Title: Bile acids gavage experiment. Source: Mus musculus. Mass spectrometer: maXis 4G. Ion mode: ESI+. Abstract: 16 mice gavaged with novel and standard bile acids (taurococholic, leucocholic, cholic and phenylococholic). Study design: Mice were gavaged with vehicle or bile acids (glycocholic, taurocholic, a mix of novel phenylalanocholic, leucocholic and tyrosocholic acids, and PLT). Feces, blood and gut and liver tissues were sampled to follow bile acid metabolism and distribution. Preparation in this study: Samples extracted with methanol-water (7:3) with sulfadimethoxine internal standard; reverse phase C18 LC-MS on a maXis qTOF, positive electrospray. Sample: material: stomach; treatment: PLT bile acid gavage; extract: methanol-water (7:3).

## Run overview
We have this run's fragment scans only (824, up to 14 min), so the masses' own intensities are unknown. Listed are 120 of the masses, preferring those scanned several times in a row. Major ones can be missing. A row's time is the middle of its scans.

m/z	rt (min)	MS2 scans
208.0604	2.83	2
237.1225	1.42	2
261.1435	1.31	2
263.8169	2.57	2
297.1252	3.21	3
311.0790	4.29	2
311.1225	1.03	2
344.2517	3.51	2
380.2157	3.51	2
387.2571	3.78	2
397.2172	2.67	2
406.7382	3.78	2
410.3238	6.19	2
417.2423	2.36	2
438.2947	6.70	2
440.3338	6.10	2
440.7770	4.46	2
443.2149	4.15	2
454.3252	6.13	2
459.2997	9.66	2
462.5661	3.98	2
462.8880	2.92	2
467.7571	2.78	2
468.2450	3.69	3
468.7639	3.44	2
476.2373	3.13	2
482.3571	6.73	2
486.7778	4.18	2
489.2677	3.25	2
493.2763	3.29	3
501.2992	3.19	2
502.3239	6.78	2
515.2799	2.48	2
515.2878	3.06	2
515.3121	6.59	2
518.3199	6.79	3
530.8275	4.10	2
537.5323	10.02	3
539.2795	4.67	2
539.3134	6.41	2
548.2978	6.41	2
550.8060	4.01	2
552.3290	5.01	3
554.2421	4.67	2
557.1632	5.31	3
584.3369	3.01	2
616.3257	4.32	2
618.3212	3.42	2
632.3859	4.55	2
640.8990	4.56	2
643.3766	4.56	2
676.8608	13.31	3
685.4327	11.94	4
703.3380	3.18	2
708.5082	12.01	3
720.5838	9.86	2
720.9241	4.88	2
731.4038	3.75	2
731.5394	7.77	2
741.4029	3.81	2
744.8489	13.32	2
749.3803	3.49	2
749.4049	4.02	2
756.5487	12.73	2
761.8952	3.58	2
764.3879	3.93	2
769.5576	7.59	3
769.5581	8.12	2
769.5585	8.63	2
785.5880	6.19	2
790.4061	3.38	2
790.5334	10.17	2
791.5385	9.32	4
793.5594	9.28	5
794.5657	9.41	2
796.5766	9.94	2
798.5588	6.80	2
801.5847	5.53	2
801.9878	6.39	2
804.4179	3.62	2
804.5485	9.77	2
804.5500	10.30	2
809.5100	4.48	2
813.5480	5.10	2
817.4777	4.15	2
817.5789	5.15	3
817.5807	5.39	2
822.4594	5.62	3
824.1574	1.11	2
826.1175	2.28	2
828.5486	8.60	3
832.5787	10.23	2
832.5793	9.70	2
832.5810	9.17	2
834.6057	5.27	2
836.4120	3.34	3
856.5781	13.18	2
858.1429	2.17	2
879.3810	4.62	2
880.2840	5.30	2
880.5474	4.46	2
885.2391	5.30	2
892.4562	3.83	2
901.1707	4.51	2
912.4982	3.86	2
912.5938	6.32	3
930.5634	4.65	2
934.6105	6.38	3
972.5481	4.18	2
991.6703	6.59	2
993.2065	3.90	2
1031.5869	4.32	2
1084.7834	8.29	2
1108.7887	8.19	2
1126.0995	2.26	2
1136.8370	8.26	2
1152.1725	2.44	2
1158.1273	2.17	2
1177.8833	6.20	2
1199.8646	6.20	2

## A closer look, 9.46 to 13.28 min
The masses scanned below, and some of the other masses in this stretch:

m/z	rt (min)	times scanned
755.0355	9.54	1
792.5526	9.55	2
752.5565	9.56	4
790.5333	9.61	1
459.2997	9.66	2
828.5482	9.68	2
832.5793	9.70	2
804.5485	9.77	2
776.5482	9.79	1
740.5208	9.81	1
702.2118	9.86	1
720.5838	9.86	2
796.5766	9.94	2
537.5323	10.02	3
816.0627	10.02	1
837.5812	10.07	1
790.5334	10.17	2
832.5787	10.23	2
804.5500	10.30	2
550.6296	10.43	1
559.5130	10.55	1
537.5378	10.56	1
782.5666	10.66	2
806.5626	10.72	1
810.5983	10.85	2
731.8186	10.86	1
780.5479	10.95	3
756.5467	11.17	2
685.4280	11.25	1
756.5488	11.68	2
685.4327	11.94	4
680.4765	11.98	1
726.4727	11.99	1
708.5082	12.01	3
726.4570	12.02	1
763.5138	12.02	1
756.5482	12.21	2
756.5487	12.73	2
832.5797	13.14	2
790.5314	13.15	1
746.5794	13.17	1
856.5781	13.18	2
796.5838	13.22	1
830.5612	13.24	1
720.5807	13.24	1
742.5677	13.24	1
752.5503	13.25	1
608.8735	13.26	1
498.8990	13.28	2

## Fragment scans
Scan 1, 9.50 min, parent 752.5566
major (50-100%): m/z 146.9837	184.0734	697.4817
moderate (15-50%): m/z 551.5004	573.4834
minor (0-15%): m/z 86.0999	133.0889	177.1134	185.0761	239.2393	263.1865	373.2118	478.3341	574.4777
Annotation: Tentative composition C43H79NO7P+. Estimated probability 0.76. Class: Glycerophospholipids.
Assigned peaks:
- 146.9837 C4H4O4P+
- 184.0734 C5H15NO4P+

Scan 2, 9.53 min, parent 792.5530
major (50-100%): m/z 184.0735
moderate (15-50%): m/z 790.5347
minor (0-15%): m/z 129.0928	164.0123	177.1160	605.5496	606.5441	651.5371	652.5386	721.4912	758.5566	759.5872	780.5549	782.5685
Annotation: Tentative composition C45H79NO8P+. A better scan would help confirm this. Estimated probability 0.74.
Assigned peaks:
- 184.0735 C5H15NO4P+
- 605.5496 C39H73O4+
- 606.5441 C38H72NO4+
- 651.5371 C43H71O4+

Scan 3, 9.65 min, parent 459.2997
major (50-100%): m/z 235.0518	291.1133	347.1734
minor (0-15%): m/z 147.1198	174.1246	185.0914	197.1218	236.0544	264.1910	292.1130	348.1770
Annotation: Tentative composition C30H39N2O2+. Another ion of the same compound would help confirm this. Estimated probability 0.53.
Assigned peaks:
- 291.1133 C18H15N2O2+

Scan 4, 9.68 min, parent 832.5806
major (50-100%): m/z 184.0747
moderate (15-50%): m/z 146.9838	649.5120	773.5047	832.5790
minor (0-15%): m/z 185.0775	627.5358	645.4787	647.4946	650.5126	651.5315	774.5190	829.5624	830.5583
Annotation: Tentative composition C46H84NNaO8P+.

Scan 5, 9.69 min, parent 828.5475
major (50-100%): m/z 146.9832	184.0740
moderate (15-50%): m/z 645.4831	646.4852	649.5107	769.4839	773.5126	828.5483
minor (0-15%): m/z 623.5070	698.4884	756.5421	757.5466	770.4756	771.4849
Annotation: Composition C46H80NNaO8P+; not identified further. Another ion of the same compound would help confirm this. Estimated probability 0.95.
Assigned peaks:
- 770.4756 C42H70NNaO8P+ loss of C4H10
- 771.4849 C42H71NNaO8P+•
- 828.5483 C46H80NNaO8P+ precursor

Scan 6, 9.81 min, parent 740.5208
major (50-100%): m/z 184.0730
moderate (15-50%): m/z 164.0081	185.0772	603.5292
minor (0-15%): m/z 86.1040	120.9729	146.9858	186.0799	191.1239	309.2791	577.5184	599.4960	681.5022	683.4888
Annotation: Tentative composition C41H75NO8P+. Estimated probability 0.76. Class: Glycerophospholipids.
Assigned peaks:
- 184.0730 C5H15NO4P+
- 309.2791 C20H37O2+
- 577.5184 C37H69O4+
- 683.4888 C38H70NO7P+•

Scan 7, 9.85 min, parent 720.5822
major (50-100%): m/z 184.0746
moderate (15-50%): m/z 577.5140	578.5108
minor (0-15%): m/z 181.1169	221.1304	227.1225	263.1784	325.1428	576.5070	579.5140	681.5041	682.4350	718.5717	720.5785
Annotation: ether phosphatidylcholine; PC O-32:0; C40H82NO7P; [M+H]+. Sum composition; the individual chains are not resolved.
Assigned peaks:
- 184.0746 C5H15NO4P+
- 221.1304 C10H22O3P+
- 263.1784 C13H28O3P+

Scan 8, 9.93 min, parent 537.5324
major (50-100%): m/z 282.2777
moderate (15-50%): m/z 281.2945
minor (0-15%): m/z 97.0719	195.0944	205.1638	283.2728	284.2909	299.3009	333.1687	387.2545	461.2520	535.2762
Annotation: Composition C34H69N2O2+; not identified further. A better scan would help confirm this.

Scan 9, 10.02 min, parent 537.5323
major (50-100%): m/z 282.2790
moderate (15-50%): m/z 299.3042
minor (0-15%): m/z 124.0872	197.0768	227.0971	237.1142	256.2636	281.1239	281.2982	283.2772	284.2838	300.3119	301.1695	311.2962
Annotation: Tentatively N-[2-(hexadecanoylamino)ethyl]hexadecanamide, CCCCCCCCCCCCCCCC(=O)NCCNC(=O)CCCCCCCCCCCCCCC or a related isomer (C34H68N2O2, [M+H]+). A better scan would help confirm this. Estimated probability 0.59.
Assigned peaks:
- 256.2636 C16H34NO+
- 282.2790 C18H36NO+

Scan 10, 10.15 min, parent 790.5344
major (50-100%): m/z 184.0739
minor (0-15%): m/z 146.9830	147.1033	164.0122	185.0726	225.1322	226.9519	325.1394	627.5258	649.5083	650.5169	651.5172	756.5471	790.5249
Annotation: Tentative composition C45H77NO8P+. Estimated probability 0.83. Class: Glycerophospholipids.
Assigned peaks:
- 184.0739 C5H15NO4P+
- 650.5169 C42H68NO4+

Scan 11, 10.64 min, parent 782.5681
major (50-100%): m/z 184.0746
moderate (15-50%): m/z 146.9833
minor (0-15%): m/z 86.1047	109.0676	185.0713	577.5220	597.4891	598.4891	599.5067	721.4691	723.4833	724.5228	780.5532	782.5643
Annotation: A weak lead: PC 36:4, C44H80NO8P, [M+H]+. A better scan would help confirm this. Estimated probability 0.70.
Assigned peaks:
- 184.0746 C5H15NO4P+
- 782.5643 C44H81NO8P+ precursor

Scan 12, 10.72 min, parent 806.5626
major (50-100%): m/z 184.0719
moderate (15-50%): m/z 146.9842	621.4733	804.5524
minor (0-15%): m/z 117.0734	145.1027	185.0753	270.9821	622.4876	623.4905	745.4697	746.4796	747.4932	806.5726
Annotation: Composition C46H81NO8P+; not identified further. A better scan would help confirm this.

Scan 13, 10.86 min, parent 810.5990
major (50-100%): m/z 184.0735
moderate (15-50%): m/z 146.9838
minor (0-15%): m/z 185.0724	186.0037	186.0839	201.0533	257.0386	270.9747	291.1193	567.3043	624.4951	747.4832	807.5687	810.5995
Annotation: Likely the lipid PC 38:4 (C46H84NO8P, [M+H]+). Estimated probability 0.76.
Assigned peaks:
- 146.9838 C4H4O4P+
- 184.0735 C5H15NO4P+
- 201.0533 C5H14O6P+
- 291.1193 C9H24O8P+
- 624.4951 C33H71NO7P+
- 810.5995 C46H85NO8P+ precursor

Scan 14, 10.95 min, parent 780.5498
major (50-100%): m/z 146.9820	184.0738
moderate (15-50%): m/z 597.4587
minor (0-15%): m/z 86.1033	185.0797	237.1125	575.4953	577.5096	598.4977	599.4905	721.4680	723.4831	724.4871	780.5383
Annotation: Ion C44H79NO8P+, likely [M+H]+ of C44H78NO8P; structure open. Estimated probability 0.94. Class: Glycerophospholipids.
Assigned peaks:
- 184.0738 C5H15NO4P+
- 237.1125 C13H17O4+

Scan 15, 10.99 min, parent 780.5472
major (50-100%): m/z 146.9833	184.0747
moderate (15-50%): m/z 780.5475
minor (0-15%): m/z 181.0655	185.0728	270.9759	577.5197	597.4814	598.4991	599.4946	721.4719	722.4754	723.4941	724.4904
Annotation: Composition C44H79NO8P+; not identified further.

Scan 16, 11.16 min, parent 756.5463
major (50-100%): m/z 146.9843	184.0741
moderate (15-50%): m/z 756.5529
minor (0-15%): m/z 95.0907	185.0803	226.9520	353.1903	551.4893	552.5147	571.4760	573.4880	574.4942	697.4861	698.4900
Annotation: Ion C42H79NO8P+, likely [M+H]+ of C42H78NO8P; structure open. Estimated probability 0.82. Class: Glycerophospholipids.
Assigned peaks:
- 146.9843 C4H4O4P+
- 184.0741 C5H15NO4P+
- 353.1903 C26H25O+
- 552.5147 C38H66NO+
- 573.4880 C37H65O4+
- 574.4942 C33H69NO4P+
- 756.5529 C42H79NO8P+ precursor

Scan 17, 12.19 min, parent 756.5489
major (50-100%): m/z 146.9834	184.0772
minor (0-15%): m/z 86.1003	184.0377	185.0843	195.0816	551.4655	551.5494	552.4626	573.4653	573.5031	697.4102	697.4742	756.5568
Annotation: Composition C42H79NO8P+; not identified further.

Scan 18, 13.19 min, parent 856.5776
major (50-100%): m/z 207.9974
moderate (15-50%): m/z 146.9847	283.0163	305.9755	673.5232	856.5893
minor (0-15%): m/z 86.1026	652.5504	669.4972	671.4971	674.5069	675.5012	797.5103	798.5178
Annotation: A weak lead: PC O-40:7;O, C48H84NO8P, [M+Na]+. Estimated probability 0.59.
Assigned peaks:
- 146.9847 C4H4O4P+
- 207.9974 C3H8NNaO6P+
- 673.5232 C45H69O4+
- 797.5103 C45H75NaO8P+ loss of C3H9N
- 798.5178 C45H76NaO8P+•
- 856.5893 C48H84NNaO8P+ precursor

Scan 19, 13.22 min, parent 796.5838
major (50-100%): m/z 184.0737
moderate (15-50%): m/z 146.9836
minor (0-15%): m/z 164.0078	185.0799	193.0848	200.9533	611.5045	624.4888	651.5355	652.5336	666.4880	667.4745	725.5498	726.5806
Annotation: Tentative composition C45H83NO8P+.
Assigned peaks:
- 146.9836 C4H4O4P+
- 184.0737 C5H15NO4P+
- 652.5336 C42H70NO4+
- 666.4880 C38H69NO6P+
- 725.5498 C42H78O7P+ loss of C3H5NO
- 726.5806 C42H81NO6P+ loss of C3H2O2

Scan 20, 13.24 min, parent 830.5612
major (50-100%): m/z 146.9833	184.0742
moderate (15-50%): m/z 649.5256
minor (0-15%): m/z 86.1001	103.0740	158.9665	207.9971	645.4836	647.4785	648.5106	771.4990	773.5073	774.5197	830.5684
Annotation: A weak lead: PC 40:8, C48H80NO8P, [M+H]+. Estimated probability 0.59.
Assigned peaks:
- 184.0742 C5H15NO4P+
- 645.4836 C36H70O7P+
- 647.4785 C39H68O5P+
- 648.5106 C39H71NO4P+
- 771.4990 C45H72O8P+ loss of C3H9N
- 830.5684 C48H81NO8P+ precursor

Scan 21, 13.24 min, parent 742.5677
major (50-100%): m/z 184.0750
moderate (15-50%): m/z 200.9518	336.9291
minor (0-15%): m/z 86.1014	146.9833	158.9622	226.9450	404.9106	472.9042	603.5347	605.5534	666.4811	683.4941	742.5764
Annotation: Tentative composition C42H81NO7P+.

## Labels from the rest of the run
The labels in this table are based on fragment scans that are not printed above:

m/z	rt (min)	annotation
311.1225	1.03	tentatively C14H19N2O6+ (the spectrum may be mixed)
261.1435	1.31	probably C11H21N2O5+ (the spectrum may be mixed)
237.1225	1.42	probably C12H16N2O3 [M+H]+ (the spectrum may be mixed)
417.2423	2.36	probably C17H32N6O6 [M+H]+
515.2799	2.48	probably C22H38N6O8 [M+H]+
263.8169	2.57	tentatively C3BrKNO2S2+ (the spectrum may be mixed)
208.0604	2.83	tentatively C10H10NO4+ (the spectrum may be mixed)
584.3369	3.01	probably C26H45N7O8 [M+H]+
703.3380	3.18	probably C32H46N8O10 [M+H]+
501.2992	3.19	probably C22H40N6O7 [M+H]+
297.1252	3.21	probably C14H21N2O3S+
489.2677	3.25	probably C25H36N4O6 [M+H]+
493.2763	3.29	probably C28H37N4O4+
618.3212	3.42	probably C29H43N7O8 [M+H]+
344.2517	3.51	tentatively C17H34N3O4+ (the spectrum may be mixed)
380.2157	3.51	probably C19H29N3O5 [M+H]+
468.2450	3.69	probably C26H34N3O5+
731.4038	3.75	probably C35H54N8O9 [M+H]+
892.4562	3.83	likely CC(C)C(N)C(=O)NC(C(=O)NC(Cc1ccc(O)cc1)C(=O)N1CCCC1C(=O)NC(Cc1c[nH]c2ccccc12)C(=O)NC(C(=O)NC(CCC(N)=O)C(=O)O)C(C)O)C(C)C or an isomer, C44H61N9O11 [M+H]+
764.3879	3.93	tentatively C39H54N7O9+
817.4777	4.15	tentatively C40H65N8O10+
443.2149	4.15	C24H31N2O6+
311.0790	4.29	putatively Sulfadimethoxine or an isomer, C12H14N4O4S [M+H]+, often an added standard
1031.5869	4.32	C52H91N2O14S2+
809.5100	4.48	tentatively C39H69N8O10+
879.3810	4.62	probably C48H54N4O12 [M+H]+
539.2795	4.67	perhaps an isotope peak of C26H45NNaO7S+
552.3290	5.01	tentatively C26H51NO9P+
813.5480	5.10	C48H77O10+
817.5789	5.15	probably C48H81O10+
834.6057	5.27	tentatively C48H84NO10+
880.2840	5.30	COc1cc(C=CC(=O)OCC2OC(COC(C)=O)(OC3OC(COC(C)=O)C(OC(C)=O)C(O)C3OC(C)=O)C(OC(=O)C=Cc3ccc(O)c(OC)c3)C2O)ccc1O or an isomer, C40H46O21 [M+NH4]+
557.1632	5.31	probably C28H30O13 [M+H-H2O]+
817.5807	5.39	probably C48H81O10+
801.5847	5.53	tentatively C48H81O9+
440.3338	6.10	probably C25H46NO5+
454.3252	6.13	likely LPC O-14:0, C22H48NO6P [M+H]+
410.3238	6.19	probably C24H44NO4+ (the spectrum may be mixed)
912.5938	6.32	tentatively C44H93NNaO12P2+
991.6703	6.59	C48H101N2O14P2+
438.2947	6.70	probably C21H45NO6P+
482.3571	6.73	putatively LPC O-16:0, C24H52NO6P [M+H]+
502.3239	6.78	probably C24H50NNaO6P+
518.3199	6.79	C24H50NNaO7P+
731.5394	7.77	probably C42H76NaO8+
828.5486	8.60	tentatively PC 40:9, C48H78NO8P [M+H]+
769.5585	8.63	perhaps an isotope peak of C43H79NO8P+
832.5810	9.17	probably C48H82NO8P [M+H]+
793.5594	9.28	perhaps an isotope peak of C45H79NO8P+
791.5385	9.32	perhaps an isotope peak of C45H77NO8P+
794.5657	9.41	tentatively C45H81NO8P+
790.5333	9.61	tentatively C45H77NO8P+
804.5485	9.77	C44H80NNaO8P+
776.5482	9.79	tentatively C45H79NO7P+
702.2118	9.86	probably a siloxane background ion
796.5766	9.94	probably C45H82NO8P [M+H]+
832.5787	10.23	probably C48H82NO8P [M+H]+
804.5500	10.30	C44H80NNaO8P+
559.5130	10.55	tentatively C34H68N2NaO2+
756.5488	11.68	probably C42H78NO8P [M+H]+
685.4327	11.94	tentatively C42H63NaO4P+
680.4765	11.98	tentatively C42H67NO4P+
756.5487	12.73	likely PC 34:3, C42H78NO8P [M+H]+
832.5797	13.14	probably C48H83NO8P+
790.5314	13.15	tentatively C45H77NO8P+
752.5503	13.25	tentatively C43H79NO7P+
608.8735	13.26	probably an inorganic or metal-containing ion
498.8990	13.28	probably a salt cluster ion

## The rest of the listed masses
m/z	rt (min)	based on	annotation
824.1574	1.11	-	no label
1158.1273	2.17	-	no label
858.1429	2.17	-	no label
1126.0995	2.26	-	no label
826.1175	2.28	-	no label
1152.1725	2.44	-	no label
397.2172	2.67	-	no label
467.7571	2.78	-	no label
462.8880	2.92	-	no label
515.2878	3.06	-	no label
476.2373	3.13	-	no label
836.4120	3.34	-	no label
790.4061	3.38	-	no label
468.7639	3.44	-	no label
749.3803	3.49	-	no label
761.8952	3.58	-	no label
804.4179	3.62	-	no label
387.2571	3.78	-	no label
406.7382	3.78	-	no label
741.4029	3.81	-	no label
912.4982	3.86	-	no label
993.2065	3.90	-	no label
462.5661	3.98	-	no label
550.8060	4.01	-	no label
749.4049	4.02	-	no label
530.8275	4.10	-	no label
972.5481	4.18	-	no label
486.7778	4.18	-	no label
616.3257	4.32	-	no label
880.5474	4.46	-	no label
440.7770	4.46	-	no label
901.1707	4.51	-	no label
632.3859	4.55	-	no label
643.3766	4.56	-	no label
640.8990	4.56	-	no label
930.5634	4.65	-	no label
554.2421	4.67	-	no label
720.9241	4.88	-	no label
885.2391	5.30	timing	probably [M+Na]+ of the molecule that gives 880.2840 (C40H46O21)
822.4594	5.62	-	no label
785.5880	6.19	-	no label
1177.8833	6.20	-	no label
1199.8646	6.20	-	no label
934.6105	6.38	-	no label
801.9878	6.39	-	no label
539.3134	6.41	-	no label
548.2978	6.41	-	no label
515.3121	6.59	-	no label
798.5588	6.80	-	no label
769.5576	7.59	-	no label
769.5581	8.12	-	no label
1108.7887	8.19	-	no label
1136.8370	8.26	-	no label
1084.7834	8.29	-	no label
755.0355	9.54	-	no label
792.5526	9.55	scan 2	tentatively C45H79NO8P+
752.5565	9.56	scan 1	tentatively C43H79NO7P+
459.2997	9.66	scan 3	tentatively C30H39N2O2+
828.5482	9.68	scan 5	probably C46H80NNaO8P+
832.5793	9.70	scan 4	tentatively C46H84NNaO8P+
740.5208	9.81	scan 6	tentatively C41H75NO8P+
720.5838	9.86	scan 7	PC O-32:0, C40H82NO7P [M+H]+
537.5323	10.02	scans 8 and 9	tentatively N-[2-(hexadecanoylamino)ethyl]hexadecanamide or an isomer, C34H68N2O2 [M+H]+, usually a lab contaminant
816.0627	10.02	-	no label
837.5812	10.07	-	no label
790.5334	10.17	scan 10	tentatively C45H77NO8P+
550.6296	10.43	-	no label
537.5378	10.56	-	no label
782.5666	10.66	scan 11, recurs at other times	tentatively PC 36:4, C44H80NO8P [M+H]+ (perhaps background, or a peak's tail)
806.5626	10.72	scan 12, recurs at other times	probably C46H81NO8P+ (perhaps background, or a peak's tail)
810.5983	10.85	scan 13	likely PC 38:4, C46H84NO8P [M+H]+
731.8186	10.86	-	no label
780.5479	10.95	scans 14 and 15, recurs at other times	probably C44H78NO8P [M+H]+ (perhaps background, or a peak's tail)
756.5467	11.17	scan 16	probably C42H78NO8P [M+H]+
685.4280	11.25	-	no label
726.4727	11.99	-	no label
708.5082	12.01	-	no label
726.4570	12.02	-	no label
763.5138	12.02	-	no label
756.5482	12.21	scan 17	probably C42H79NO8P+
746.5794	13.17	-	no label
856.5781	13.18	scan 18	tentatively PC O-40:7;O, C48H84NO8P [M+Na]+
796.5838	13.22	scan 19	tentatively C45H83NO8P+
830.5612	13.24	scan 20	tentatively PC 40:8, C48H80NO8P [M+H]+
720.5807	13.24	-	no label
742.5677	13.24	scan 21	tentatively C42H81NO7P+
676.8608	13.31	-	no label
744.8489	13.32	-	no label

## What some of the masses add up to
- At 5.30 min, 2 masses probably come from one molecule, COc1cc(C=CC(=O)OCC2OC(COC(C)=O)(OC3OC(COC(C)=O)C(OC(C)=O)C(O)C3OC(C)=O)C(OC(=O)C=Cc3ccc(O)c(OC)c3)C2O)ccc1O or an isomer (C40H46O21): 880.2840 [M+NH4]+ and 885.2391 [M+Na]+.